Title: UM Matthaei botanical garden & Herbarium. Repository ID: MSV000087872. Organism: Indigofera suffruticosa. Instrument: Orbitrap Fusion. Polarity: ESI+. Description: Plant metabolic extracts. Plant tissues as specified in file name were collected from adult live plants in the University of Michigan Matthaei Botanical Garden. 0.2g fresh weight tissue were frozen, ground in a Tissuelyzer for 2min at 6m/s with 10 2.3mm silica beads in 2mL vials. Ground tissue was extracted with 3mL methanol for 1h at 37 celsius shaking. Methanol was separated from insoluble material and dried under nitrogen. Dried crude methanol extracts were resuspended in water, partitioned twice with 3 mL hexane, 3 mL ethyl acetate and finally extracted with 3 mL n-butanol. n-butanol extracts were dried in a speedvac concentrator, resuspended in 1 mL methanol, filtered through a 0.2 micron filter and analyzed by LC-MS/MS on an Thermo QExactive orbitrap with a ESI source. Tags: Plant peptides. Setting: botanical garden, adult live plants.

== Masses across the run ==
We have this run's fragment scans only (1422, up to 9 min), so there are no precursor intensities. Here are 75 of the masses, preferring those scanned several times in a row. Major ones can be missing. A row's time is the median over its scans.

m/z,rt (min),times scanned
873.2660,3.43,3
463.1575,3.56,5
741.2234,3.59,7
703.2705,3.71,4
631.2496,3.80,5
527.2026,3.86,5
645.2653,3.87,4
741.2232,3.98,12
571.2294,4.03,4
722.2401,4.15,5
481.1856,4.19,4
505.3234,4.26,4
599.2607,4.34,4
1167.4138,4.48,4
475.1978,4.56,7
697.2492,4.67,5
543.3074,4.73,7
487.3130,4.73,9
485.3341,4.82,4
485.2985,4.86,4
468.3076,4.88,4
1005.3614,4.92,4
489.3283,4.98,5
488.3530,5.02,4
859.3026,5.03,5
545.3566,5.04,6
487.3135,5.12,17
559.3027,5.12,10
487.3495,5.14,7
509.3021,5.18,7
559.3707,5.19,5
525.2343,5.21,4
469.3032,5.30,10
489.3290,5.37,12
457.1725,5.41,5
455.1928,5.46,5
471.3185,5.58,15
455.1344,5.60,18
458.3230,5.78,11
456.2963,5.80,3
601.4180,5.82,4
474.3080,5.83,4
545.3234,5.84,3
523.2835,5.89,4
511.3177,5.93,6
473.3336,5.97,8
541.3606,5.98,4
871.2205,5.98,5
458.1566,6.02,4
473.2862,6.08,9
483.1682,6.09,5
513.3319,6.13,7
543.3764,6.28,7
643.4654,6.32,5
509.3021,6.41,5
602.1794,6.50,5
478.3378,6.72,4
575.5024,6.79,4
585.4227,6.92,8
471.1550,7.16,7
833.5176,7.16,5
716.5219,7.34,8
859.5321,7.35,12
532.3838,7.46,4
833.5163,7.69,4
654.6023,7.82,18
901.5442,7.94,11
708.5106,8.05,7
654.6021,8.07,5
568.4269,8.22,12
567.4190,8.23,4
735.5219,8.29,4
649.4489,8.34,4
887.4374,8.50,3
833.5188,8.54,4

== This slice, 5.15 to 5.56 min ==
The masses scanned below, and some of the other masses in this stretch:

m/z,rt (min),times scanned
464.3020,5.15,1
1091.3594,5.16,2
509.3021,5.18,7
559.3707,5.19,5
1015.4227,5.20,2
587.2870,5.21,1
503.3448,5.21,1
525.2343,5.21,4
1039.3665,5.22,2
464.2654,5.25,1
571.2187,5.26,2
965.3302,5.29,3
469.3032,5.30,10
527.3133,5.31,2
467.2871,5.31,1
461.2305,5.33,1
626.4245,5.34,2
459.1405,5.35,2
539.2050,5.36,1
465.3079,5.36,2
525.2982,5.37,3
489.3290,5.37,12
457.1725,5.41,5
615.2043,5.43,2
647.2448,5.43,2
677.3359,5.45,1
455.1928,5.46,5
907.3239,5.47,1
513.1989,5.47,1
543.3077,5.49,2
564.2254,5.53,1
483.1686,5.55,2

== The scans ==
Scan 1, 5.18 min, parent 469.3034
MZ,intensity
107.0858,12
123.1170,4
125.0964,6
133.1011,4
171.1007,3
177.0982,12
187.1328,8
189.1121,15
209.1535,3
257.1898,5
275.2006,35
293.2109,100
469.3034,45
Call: Small ions: 125.0964 C8H13O+, 107.0858 C8H11+.

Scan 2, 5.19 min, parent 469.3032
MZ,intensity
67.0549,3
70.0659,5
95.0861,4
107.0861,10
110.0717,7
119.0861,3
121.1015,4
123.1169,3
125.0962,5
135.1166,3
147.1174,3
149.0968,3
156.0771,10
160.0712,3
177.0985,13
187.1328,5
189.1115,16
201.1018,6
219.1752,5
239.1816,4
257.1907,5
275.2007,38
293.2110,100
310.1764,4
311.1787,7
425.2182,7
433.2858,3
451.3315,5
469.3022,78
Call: Small ions: 107.0861 C8H11+, 70.0659 C4H8N+.

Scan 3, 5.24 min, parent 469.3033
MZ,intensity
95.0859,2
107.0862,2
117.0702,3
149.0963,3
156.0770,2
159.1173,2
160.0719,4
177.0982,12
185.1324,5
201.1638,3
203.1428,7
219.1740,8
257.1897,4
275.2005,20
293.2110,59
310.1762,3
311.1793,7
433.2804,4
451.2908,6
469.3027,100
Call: Small ions: 149.0963 C10H13O+. Tentative formulas, best first: C23H41N4O6+, score 0.25.

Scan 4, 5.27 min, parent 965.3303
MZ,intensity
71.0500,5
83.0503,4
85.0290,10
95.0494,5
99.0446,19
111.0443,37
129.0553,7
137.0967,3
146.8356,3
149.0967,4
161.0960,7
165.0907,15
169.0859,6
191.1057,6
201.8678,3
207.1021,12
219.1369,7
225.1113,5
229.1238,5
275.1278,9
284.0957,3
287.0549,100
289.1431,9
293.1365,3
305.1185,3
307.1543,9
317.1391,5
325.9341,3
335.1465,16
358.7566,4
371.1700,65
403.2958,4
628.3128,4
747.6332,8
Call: Small ions: 129.0553 C6H9O3+, 111.0443 C6H7O2+, 99.0446 C5H7O2+, 85.0290 C4H5O2+, 71.0500 C4H7O+.

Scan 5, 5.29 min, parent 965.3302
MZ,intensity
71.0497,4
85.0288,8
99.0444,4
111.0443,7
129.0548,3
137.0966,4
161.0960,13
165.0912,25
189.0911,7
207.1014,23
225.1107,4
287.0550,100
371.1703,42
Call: Small ions: 111.0443 C6H7O2+, 85.0288 C4H5O2+.

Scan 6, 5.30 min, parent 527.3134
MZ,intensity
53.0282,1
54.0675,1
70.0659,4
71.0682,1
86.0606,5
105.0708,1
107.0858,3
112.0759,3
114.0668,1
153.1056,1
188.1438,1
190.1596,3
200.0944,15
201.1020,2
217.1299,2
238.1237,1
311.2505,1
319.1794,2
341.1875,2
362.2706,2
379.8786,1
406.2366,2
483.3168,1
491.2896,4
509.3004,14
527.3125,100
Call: Small ions: 112.0759 C6H10NO+, 107.0858 C8H11+, 86.0606 C4H8NO+, 70.0659 C4H8N+. Commonly read as 70.0659 (proline immonium), though other structures fit. Tentative formulas, best first: C30H43N2O6+, score 0.44.

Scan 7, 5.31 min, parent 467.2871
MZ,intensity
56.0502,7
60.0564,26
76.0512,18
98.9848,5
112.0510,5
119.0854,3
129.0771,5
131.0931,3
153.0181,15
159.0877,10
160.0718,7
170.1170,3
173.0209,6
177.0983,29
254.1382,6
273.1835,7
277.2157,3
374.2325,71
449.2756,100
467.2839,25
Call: Precursor loses H2O to 449.2756. Small ions: 56.0502 C3H6N+. Tentative formulas, best first: C23H39N4O6+, score 0.47.

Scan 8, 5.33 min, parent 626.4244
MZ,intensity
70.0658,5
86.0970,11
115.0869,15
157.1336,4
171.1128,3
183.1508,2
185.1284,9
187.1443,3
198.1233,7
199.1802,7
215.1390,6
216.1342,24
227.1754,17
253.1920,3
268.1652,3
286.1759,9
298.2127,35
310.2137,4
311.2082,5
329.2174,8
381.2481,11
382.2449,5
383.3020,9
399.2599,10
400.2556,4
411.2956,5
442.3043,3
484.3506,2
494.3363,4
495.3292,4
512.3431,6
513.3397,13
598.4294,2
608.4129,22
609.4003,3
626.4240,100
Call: C30H56N7O7+; most likely C30H55N7O7 as [M+H]+. No structure assigned. Estimated probability 0.94. Class: Carboxylic acids and derivatives.
Peak formulas, by exact mass: 70.0658 = C4H8N+; 86.0970 = C5H12N+; 115.0869 = C5H11N2O+; 157.1336 = C8H17N2O+; 171.1128 = C8H15N2O2+; 185.1284 = C9H17N2O2+; 187.1443 = C9H19N2O2+; 198.1233 = C9H16N3O2+; 199.1802 = C11H23N2O+; 215.1390 = C10H19N2O3+; 216.1342 = C9H18N3O3+; 227.1754 = C12H23N2O2+; 253.1920 = C14H25N2O2+; 268.1652 = C13H22N3O3+; 286.1759 = C13H24N3O4+; 298.2127 = C15H28N3O3+; 310.2137 = C16H28N3O3+; 382.2449 = C18H32N5O4+; 383.3020 = C20H39N4O3+; 399.2599 = C19H35N4O5+; 400.2556 = C18H34N5O5+; 484.3506 = C24H46N5O5+ (C6H10N2O2 lost); 495.3292 = C24H43N6O5+ (C6H13NO2 lost); 512.3431 = C25H46N5O6+ (C5H10N2O lost); 513.3397 = C24H45N6O6+ (C6H11NO lost); 598.4294 = C29H56N7O6+ (CO lost); 608.4129 = C30H54N7O6+ (H2O lost); 609.4003 = C30H53N6O7+ (NH3 lost); 626.4240 = C30H56N7O7+ (precursor)

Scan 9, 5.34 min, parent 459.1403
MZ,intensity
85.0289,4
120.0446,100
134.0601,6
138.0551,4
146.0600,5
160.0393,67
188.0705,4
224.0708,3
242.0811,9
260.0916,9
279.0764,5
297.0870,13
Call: C22H23N2O9+; most likely C22H22N2O9 as [M+H]+. No structure assigned. Estimated probability 0.98. Class: Benzene and substituted derivatives.
Peak formulas, by exact mass: 85.0289 = C4H5O2+; 120.0446 = C7H6NO+; 134.0601 = C8H8NO+; 146.0600 = C9H8NO+; 160.0393 = C9H6NO2+; 242.0811 = C14H12NO3+; 260.0916 = C14H14NO4+ (C8H9NO5 lost); 279.0764 = C16H11N2O3+ (C6H12O6 lost); 297.0870 = C16H13N2O4+ (C6H10O5 lost)

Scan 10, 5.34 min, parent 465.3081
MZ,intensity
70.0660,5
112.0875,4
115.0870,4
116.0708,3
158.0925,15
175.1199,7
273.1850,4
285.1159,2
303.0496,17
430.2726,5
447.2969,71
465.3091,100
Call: Tentative composition C24H41N4O5+. Estimated probability 0.81.
Peak formulas, by exact mass: 70.0660 = C4H8N+; 112.0875 = C5H10N3+; 115.0870 = C5H11N2O+; 158.0925 = C6H12N3O2+; 175.1199 = C6H15N4O2+; 273.1850 = C18H25O2+ (C6H16N4O3 lost); 447.2969 = C24H39N4O4+ (H2O lost); 465.3091 = C24H41N4O5+ (precursor)

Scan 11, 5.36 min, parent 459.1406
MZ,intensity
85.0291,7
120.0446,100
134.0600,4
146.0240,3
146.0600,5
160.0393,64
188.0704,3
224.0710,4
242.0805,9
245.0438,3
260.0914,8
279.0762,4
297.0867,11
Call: C22H23N2O9+; most likely C22H22N2O9 as [M+H]+. No structure assigned. Estimated probability 0.98. Class: Benzene and substituted derivatives.
Peak formulas, by exact mass: 85.0291 = C4H5O2+; 120.0446 = C7H6NO+; 134.0600 = C8H8NO+; 146.0600 = C9H8NO+; 160.0393 = C9H6NO2+; 242.0805 = C14H12NO3+; 260.0914 = C14H14NO4+ (C8H9NO5 lost); 297.0867 = C16H13N2O4+ (C6H10O5 lost)

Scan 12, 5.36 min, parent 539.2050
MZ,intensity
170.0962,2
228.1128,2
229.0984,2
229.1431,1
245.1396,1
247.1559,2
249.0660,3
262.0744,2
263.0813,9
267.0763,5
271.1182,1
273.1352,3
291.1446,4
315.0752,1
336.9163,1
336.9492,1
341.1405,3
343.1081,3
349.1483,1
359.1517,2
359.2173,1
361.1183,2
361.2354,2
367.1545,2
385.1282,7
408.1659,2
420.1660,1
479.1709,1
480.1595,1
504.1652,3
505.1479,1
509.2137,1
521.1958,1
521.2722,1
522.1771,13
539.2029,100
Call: Precursor loses NH3 to 522.1771, H2O to 521.1958. Small ions: 170.0962 C12H12N+. Tentative formulas, best first: C28H31N2O9+, score 0.29.

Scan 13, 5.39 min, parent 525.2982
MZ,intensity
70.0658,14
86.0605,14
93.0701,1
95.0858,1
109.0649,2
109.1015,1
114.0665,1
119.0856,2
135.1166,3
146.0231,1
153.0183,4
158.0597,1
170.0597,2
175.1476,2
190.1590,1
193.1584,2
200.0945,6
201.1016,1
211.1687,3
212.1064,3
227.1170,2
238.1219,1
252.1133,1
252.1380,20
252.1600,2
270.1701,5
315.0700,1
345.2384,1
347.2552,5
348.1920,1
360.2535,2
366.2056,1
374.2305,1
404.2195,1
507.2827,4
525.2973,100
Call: Tentative composition C30H41N2O6+. This scan alone may not settle the call. Estimated probability 0.70.
Peak formulas, by exact mass: 70.0658 = C4H8N+; 86.0605 = C4H8NO+; 93.0701 = C7H9+; 95.0858 = C7H11+; 109.0649 = C7H9O+; 109.1015 = C8H13+; 119.0856 = C9H11+; 135.1166 = C10H15+; 153.0183 = C7H5O4+; 158.0597 = C10H8NO+; 170.0597 = C11H8NO+; 175.1476 = C13H19+; 190.1590 = C13H20N+; 193.1584 = C13H21O+; 200.0945 = C12H12N2O+•; 201.1016 = C12H13N2O+; 211.1687 = C13H23O2+; 212.1064 = C14H14NO+; 227.1170 = C14H15N2O+; 238.1219 = C16H16NO+; 252.1380 = C17H18NO+; 252.1600 = C14H22NO3+; 270.1701 = C14H24NO4+; 345.2384 = C17H33N2O5+ (C13H8O lost); 360.2535 = C22H34NO3+ (C8H7NO3 lost); 366.2056 = C23H28NO3+ (C7H13NO3 lost); 525.2973 = C30H41N2O6+ (precursor)

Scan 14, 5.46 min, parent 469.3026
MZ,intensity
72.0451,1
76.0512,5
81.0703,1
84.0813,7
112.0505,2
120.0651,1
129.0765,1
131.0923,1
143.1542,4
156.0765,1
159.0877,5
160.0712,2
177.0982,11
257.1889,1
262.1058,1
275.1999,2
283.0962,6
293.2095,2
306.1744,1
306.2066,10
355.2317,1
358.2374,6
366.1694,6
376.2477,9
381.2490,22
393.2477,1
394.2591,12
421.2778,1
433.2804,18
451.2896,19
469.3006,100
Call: Precursor loses 2 H2O to 433.2804. Small ions: 143.1542 C8H19N2+, 112.0505 C4H6N3O+, 84.0813 C5H10N+. Commonly read as 84.0813 (lysine or pipecolate immonium), though other structures fit. Tentative formulas, best first: C23H41N4O6+, score 0.44.

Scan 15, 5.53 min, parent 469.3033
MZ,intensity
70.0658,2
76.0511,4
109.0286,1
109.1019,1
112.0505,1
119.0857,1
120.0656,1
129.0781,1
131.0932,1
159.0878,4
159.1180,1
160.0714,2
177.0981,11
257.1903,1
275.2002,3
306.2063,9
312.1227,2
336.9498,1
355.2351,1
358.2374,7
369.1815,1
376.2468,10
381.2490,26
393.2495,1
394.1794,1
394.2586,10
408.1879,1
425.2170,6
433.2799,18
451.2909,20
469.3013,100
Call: Small ions: 109.1019 C8H13+, 70.0658 C4H8N+. Tentative formulas, best first: C23H41N4O6+, score 0.18.

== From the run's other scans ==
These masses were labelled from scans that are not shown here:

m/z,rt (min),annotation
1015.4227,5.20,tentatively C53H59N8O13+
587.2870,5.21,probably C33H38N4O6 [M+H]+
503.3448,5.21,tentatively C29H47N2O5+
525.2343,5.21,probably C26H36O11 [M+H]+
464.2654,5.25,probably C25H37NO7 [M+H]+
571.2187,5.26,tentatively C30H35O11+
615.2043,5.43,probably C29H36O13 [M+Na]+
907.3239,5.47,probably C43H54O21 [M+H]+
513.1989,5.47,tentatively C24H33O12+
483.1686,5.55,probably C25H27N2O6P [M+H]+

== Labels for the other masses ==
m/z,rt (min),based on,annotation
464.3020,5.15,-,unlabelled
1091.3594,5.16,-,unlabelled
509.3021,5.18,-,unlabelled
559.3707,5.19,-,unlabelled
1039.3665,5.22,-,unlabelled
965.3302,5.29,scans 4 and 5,unlabelled
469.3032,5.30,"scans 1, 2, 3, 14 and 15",unlabelled
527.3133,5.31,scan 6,unlabelled
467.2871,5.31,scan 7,unlabelled
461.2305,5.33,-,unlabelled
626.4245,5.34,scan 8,probably C30H55N7O7 [M+H]+
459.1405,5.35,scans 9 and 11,probably C22H22N2O9 [M+H]+
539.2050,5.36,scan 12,unlabelled
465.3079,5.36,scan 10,tentatively C24H41N4O5+
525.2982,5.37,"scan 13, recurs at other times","tentatively C30H41N2O6+ (perhaps background, or a peak's tail)"
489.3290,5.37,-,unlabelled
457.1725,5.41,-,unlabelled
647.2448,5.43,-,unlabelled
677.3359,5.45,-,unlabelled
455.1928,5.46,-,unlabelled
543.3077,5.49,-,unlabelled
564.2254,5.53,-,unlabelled